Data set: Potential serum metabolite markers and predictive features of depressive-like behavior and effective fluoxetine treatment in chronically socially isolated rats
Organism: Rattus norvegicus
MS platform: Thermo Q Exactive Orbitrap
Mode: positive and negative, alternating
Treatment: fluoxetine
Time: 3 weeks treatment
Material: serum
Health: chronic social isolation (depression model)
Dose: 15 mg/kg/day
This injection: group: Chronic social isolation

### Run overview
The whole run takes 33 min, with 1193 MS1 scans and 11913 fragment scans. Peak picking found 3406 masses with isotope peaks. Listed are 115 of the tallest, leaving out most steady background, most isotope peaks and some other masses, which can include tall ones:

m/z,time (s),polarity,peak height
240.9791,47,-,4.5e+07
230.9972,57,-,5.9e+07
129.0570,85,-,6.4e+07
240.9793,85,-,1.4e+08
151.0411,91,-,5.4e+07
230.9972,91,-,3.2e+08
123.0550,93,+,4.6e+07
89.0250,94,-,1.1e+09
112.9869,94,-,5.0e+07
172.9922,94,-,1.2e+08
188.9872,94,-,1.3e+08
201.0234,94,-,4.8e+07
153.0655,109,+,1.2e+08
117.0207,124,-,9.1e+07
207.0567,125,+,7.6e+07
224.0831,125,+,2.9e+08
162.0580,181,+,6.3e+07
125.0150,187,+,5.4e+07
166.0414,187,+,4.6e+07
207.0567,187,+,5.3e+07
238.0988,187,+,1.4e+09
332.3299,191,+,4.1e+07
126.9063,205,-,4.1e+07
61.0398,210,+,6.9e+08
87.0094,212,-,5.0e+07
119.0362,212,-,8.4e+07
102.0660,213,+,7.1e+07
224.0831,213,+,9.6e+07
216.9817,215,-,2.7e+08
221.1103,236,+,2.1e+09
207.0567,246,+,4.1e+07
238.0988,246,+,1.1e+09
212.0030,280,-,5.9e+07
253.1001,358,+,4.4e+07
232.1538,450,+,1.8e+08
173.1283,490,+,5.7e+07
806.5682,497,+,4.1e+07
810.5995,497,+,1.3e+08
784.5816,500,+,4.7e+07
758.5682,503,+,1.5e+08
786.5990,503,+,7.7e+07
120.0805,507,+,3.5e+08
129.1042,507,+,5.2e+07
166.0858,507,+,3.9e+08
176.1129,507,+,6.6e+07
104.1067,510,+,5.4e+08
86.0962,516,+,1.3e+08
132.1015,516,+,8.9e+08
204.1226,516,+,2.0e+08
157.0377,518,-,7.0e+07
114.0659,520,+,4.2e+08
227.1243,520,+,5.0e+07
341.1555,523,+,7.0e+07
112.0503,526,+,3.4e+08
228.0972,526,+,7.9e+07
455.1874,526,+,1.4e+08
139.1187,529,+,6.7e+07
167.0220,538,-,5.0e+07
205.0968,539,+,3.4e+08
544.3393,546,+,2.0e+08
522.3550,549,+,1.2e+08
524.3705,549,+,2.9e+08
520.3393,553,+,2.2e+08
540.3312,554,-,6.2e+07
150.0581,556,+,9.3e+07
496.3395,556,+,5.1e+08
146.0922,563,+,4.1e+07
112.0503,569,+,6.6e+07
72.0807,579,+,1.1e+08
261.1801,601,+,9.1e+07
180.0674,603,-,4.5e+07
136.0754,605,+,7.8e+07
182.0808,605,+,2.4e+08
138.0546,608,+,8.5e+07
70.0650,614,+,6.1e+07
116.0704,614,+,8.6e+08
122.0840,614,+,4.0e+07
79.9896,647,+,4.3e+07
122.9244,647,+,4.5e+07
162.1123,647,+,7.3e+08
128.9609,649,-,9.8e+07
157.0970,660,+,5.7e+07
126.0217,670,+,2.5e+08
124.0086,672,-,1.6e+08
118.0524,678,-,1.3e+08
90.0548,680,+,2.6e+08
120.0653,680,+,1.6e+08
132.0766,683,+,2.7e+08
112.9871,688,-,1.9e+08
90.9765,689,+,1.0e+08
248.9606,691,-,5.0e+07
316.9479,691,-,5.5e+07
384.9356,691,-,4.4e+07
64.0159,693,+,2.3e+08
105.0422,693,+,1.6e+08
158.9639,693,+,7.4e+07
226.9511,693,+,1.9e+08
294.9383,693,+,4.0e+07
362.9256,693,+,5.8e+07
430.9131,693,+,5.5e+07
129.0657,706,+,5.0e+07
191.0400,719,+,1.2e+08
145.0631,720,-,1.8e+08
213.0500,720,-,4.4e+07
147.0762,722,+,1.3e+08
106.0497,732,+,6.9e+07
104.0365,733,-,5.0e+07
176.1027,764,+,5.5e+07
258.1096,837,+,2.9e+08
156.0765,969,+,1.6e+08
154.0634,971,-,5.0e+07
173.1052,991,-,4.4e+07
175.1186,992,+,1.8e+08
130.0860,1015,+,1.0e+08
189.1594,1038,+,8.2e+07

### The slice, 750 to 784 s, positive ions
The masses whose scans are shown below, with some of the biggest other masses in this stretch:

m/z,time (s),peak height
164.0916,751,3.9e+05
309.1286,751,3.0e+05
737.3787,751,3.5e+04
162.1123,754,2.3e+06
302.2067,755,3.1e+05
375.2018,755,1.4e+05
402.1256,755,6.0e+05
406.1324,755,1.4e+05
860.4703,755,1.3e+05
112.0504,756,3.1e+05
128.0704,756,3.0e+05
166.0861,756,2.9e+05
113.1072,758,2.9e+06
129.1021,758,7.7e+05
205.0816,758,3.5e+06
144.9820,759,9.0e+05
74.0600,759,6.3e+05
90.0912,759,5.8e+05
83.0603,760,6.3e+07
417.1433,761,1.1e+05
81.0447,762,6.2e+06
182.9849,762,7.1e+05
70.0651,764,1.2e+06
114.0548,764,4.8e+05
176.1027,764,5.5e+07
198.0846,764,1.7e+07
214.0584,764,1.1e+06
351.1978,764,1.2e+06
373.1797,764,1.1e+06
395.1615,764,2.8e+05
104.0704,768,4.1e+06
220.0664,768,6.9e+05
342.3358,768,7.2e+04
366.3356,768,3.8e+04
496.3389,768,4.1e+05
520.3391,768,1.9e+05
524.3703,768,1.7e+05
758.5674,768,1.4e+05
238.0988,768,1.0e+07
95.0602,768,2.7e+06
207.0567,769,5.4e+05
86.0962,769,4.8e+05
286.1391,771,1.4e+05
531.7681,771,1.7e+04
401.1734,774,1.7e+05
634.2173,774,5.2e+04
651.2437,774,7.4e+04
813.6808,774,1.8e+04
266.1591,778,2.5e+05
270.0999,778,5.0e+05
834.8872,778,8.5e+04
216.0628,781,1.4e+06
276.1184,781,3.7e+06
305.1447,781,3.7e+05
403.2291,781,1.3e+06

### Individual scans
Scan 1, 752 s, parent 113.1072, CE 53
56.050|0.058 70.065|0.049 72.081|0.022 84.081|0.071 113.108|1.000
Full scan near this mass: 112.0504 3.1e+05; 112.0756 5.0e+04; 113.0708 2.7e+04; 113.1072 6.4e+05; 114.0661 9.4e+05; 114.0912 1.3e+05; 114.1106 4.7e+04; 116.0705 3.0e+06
Fragments: 84.081 C5H10N+, 72.081 C4H10N+, 70.065 C4H8N+, 56.050 C3H6N+. Composition C6H13N2+; not identified further.

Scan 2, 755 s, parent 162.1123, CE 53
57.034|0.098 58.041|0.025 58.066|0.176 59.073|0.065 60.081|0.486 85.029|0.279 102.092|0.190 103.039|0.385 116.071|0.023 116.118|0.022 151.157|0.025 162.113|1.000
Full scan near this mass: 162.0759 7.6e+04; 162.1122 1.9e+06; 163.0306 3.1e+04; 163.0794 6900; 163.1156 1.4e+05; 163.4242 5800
Composition C7H16NO3+; not identified further. Class: Organonitrogen compounds.

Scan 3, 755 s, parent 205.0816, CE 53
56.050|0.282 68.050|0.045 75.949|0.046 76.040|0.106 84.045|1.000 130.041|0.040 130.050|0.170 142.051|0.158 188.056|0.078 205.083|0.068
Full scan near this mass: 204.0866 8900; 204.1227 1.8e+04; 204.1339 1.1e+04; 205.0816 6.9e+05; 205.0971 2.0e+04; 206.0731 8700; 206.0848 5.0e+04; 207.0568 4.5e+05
Neutral losses: C2H5NO2 (glycine) to 130.050. Putatively Glutamylglycine (C7H12N2O5, [M+H]+): NC(CCC(=O)NCC(=O)O)C(=O)O. (Carboxylic acids and derivatives)

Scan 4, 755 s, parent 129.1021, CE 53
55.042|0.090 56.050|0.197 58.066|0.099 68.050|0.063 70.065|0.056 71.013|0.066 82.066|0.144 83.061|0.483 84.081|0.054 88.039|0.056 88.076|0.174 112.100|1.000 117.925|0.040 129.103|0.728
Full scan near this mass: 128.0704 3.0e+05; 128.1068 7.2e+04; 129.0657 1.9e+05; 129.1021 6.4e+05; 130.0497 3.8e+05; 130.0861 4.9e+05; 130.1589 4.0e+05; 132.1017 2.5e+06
Assigned product ions: 88.076 C4H10NO+, 83.061 C4H7N2+, 56.050 C3H6N+. Composition C6H13N2O+; not identified further.

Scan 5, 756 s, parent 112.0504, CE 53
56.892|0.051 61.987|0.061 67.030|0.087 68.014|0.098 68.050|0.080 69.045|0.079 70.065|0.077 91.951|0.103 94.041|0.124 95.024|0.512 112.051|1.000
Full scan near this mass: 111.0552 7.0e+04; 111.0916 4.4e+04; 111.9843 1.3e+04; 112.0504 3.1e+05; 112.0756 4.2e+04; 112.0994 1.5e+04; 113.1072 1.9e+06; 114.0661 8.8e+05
Losses: H3N (ammonia) to 95.024, H2O (water) to 94.041. Level 3: C4H5N3O | [M+H]+ | Cytosine or isomer | Nc1ccnc(=O)[nH]1. Compound class: Diazines.

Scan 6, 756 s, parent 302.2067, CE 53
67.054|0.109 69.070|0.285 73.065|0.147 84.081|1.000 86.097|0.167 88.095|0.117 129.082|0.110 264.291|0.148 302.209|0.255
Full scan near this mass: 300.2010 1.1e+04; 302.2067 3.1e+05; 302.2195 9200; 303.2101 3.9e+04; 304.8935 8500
Formula candidates: C14H28N3O4+ 0.86. Top candidate: [M+H]+ of C14H27N3O4. If C14H28N3O4+: assigned ions: 86.097 C5H12N+, 84.081 C5H10N+, 69.070 C5H9+.

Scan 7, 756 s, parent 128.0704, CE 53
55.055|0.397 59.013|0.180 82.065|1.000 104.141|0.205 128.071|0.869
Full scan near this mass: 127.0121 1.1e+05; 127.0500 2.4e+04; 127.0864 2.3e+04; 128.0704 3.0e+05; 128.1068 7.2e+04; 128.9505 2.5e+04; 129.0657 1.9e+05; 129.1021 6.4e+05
Fragment formulas: 82.065 C5H8N+, 59.013 C2H3O2+, 55.055 C4H7+. Composition C6H10NO2+; not identified further.
Structure candidates for C6H9NO2 [M+H]+, most likely first:
- 0.23 4-Methylene-proline, C=C1CNC(C(=O)O)C1
- 0.11 2,3,4,5-tetrahydropyridine-2-carboxylic acid, O=C(O)C1CCCC=N1
- 0.08 4-methyl-2-pyrroline-5-carboxylic acid, CC1C=CNC1C(=O)O
- 0.58 other

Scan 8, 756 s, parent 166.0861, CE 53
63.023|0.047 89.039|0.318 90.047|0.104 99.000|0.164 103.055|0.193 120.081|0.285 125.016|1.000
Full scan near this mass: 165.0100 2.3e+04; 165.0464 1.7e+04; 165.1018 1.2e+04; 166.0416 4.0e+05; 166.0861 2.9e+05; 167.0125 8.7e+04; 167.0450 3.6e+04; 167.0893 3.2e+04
Assigned ions: 120.081 C8H10N+, 103.055 C8H7+, 89.039 C7H5+. Composition C9H12NO2+; not identified further. Some main peaks are unassigned, so the spectrum may be mixed. The spectrum may be mixed.

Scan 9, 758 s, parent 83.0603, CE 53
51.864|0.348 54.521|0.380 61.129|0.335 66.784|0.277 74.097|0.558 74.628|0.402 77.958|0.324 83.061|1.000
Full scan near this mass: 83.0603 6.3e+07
Composition C4H7N2+; not identified further. This scan alone may not settle the call. Some main peaks are unassigned, so the spectrum may be mixed.

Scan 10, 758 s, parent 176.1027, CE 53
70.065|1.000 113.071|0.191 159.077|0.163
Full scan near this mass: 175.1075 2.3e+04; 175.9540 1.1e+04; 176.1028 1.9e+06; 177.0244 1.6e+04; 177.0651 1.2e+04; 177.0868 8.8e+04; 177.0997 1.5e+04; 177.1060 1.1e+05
[M+H]+, C6H13N3O3, N=C(O)NCCCC(N)C(=O)O, Citrulline [level 2]. Class: Organic acids and derivatives > Carboxylic acids and derivatives.

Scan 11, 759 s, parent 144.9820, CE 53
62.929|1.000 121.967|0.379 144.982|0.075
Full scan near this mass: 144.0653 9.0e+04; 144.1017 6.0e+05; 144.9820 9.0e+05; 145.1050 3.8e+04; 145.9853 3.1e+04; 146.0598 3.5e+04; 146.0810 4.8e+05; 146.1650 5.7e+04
Likely inorganic or metal-containing ion.

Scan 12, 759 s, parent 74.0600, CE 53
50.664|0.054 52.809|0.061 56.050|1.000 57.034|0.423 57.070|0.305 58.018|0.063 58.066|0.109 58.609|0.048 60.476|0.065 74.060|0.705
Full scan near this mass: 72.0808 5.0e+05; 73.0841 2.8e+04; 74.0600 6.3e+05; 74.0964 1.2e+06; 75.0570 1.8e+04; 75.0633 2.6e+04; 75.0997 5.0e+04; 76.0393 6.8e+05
Neutral losses: NH3 to 57.034, H2O to 56.050. Assigned ions: 57.034 C3H5O+, 56.050 C3H6N+. [M+H]+ of C3H7NO; best candidate, uncertain: Aminoacetone, CC(=O)CN. The spectrum may be mixed.
Structure candidates for C3H7NO [M+H]+, most likely first:
- 0.51 Aminoacetone, CC(=O)CN
- 0.49 other

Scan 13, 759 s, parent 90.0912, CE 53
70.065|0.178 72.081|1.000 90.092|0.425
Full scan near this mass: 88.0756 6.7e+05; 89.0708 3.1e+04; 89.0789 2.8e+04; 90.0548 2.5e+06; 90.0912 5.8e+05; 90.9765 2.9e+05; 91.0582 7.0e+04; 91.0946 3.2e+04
C4H12NO+; most likely C4H11NO as [M+H]+. No structure assigned.
Structure candidates for C4H11NO [M+H]+, most likely first:
- 0.11 Dimethylethanolamine, CN(C)CCO
- 0.89 other

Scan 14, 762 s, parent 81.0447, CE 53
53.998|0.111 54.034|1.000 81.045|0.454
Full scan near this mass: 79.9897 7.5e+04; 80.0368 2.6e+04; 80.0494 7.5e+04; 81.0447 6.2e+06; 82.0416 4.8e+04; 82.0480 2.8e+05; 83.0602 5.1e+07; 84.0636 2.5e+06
Neutral losses: HCN to 54.034. Best ion formula, uncertain: C4H5N2+.
Structure candidates for C4H4N2 [M+H]+, most likely first:
- 0.14 Pyrimidine, c1cncnc1
- 0.08 Pyrazine, c1cnccn1
- 0.78 other

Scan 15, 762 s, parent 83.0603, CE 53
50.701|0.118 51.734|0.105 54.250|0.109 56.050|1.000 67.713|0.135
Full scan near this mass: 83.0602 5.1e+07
Neutral losses: HCN to 56.050. C4H7N2+; most likely C4H6N2 as [M+H]+. No structure assigned. This scan alone may not settle the call.
Structure candidates for C4H6N2 [M+H]+, most likely first:
- 0.33 Fomepizole, Cc1cn[nH]c1
- 0.11 1-Methylimidazole, Cn1ccnc1
- 0.04 4-methylimidazole, Cc1cnc[nH]1
- 0.52 other

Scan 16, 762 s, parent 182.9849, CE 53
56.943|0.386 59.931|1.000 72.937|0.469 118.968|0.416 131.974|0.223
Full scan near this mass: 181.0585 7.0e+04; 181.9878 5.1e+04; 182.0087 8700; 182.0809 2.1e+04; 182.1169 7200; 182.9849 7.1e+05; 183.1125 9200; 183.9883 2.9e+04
Likely inorganic or metal-containing ion.

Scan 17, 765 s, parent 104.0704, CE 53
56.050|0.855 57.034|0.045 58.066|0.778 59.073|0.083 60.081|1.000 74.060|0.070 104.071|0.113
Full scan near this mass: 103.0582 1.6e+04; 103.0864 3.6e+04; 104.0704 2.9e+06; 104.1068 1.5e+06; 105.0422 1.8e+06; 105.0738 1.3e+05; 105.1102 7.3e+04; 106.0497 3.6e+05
Composition C4H10NO2+; not identified further.

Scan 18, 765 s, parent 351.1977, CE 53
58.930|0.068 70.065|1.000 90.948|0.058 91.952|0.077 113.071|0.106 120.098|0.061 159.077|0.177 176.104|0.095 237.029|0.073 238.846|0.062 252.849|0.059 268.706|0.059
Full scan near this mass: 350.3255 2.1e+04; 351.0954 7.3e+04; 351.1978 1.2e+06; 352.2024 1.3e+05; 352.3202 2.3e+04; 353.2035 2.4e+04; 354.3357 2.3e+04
Elutes with scan 10, and together they fit one molecule, C6H13N3O3, as [M+H]+ there and [2M+H]+ here. That would make the ion C12H27N6O6+.

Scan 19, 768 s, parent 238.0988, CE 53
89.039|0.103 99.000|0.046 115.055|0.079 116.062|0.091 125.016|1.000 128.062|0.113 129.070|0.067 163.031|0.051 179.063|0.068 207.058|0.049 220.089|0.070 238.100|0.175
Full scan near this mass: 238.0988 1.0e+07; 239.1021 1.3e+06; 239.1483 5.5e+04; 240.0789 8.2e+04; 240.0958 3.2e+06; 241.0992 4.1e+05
Fragment formulas: 163.031 C10H8Cl+, 129.070 C10H9+, 125.016 C7H6Cl+, 115.055 C9H7+, 99.000 C5H4Cl+, 89.039 C7H5+. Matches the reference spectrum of Ketamine. Formula C13H16ClNO, ion [M+H]+, structure CNC1(c2ccccc2Cl)CCCCC1=O. Belongs to Benzenoids > Benzene and substituted derivatives.

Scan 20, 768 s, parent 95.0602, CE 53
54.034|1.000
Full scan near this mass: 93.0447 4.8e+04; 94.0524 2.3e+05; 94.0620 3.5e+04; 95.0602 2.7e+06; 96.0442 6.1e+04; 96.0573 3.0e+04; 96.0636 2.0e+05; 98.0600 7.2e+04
Composition C5H7N2+; not identified further.

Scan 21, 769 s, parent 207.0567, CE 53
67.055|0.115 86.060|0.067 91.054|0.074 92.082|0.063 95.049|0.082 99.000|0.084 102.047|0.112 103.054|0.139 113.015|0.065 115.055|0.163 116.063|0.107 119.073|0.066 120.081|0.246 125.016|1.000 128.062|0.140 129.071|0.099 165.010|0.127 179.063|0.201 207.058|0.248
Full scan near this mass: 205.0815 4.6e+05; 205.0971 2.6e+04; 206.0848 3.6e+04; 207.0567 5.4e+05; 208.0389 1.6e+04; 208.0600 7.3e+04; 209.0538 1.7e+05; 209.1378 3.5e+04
Assigned ions: 179.063 C11H12Cl+, 125.016 C7H6Cl+, 115.055 C9H7+. Level 4: C12H12ClO+.

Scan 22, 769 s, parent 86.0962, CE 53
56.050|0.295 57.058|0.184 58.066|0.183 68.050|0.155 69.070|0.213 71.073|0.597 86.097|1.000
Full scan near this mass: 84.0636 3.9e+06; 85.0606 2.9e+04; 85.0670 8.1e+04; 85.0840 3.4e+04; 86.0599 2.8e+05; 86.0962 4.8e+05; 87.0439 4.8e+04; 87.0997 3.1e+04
Peaks explained: 69.070 C5H9+, 58.066 C3H8N+, 56.050 C3H6N+. Composition C5H12N+; not identified further. May be an in-source fragment.

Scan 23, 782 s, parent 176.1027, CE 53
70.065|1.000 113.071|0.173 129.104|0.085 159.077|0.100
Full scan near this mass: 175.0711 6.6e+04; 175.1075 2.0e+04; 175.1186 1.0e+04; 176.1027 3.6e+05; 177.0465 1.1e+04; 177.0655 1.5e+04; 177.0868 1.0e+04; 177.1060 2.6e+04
Peaks explained: 159.077 C6H11N2O3+, 113.071 C5H9N2O+, 70.065 C4H8N+. Best structure, with high confidence: Citrulline, NC(=O)NCCCC(N)C(=O)O (C6H13N3O3, [M+H]+). Class: Carboxylic acids and derivatives.
Structure candidates for C6H13N3O3 [M+H]+, most likely first:
- 0.94 Citrulline, NC(=O)NCCCC(N)C(=O)O
- 0.06 other

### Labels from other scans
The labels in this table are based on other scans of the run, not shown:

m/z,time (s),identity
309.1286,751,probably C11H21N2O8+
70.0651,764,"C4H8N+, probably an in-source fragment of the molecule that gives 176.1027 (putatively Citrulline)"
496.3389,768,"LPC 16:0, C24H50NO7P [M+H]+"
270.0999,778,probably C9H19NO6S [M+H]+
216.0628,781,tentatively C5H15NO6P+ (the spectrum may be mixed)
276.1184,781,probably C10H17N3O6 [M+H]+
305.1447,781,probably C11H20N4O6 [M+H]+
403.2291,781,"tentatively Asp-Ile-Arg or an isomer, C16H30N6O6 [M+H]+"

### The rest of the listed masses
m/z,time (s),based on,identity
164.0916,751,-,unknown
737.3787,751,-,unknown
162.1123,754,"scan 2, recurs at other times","C7H16NO3+ (perhaps background, or a peak's tail)"
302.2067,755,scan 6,unknown
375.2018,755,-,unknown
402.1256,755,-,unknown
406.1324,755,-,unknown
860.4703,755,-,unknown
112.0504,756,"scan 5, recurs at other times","tentatively Cytosine or an isomer, C4H5N3O [M+H]+ (perhaps background, or a peak's tail)"
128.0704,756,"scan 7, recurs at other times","C6H10NO2+ (perhaps background, or a peak's tail)"
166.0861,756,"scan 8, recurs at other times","probably C9H12NO2+ (the spectrum may be mixed) (perhaps background, or a peak's tail)"
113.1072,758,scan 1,C6H13N2+
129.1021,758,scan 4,C6H13N2O+
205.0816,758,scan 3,"putatively Glutamylglycine, C7H12N2O5 [M+H]+"
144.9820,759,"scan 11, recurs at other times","probably an inorganic or metal-containing ion (perhaps background, or a peak's tail)"
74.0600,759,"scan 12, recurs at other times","tentatively Aminoacetone, C3H7NO [M+H]+ (the spectrum may be mixed) (perhaps background, or a peak's tail)"
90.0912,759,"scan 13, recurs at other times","probably C4H11NO [M+H]+ (perhaps background, or a peak's tail)"
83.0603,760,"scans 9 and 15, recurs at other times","probably C4H6N2 [M+H]+ (perhaps background, or a peak's tail)"
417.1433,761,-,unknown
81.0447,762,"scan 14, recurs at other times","tentatively C4H5N2+ (perhaps background, or a peak's tail)"
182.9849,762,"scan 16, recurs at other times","probably an inorganic or metal-containing ion (perhaps background, or a peak's tail)"
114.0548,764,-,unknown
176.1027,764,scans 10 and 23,"putatively Citrulline, C6H13N3O3 [M+H]+"
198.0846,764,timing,probably [M+Na]+ of the molecule that gives 176.1027 (putatively Citrulline)
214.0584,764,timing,probably [M+K]+ of the molecule that gives 176.1027 (putatively Citrulline)
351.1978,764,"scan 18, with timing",probably [2M+H]+ of the molecule that gives 176.1027 (putatively Citrulline)
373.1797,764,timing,probably [2M+Na]+ of the molecule that gives 176.1027 (putatively Citrulline)
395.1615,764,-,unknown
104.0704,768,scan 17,C4H10NO2+
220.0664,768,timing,probably [M+2Na-H]+ of the molecule that gives 176.1027 (putatively Citrulline)
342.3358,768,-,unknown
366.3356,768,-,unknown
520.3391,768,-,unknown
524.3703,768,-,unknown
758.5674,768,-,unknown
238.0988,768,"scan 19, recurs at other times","putatively Ketamine, C13H16ClNO [M+H]+ (perhaps background, or a peak's tail)"
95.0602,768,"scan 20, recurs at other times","C5H7N2+ (perhaps background, or a peak's tail)"
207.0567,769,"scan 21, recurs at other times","C12H12ClO+ (perhaps background, or a peak's tail)"
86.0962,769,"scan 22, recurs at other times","C5H12N+ (perhaps background, or a peak's tail)"
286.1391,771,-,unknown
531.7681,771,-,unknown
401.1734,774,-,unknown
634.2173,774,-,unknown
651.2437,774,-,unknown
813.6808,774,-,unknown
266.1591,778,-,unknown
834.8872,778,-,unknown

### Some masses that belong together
- At 764 s, 7 masses probably come from one molecule, putatively Citrulline (C6H13N3O3): 176.1027 [M+H]+, 198.0846 [M+Na]+, 214.0584 [M+K]+, 220.0664 [M+2Na-H]+, 351.1978 [2M+H]+, 373.1797 [2M+Na]+ and 70.0651 fragment.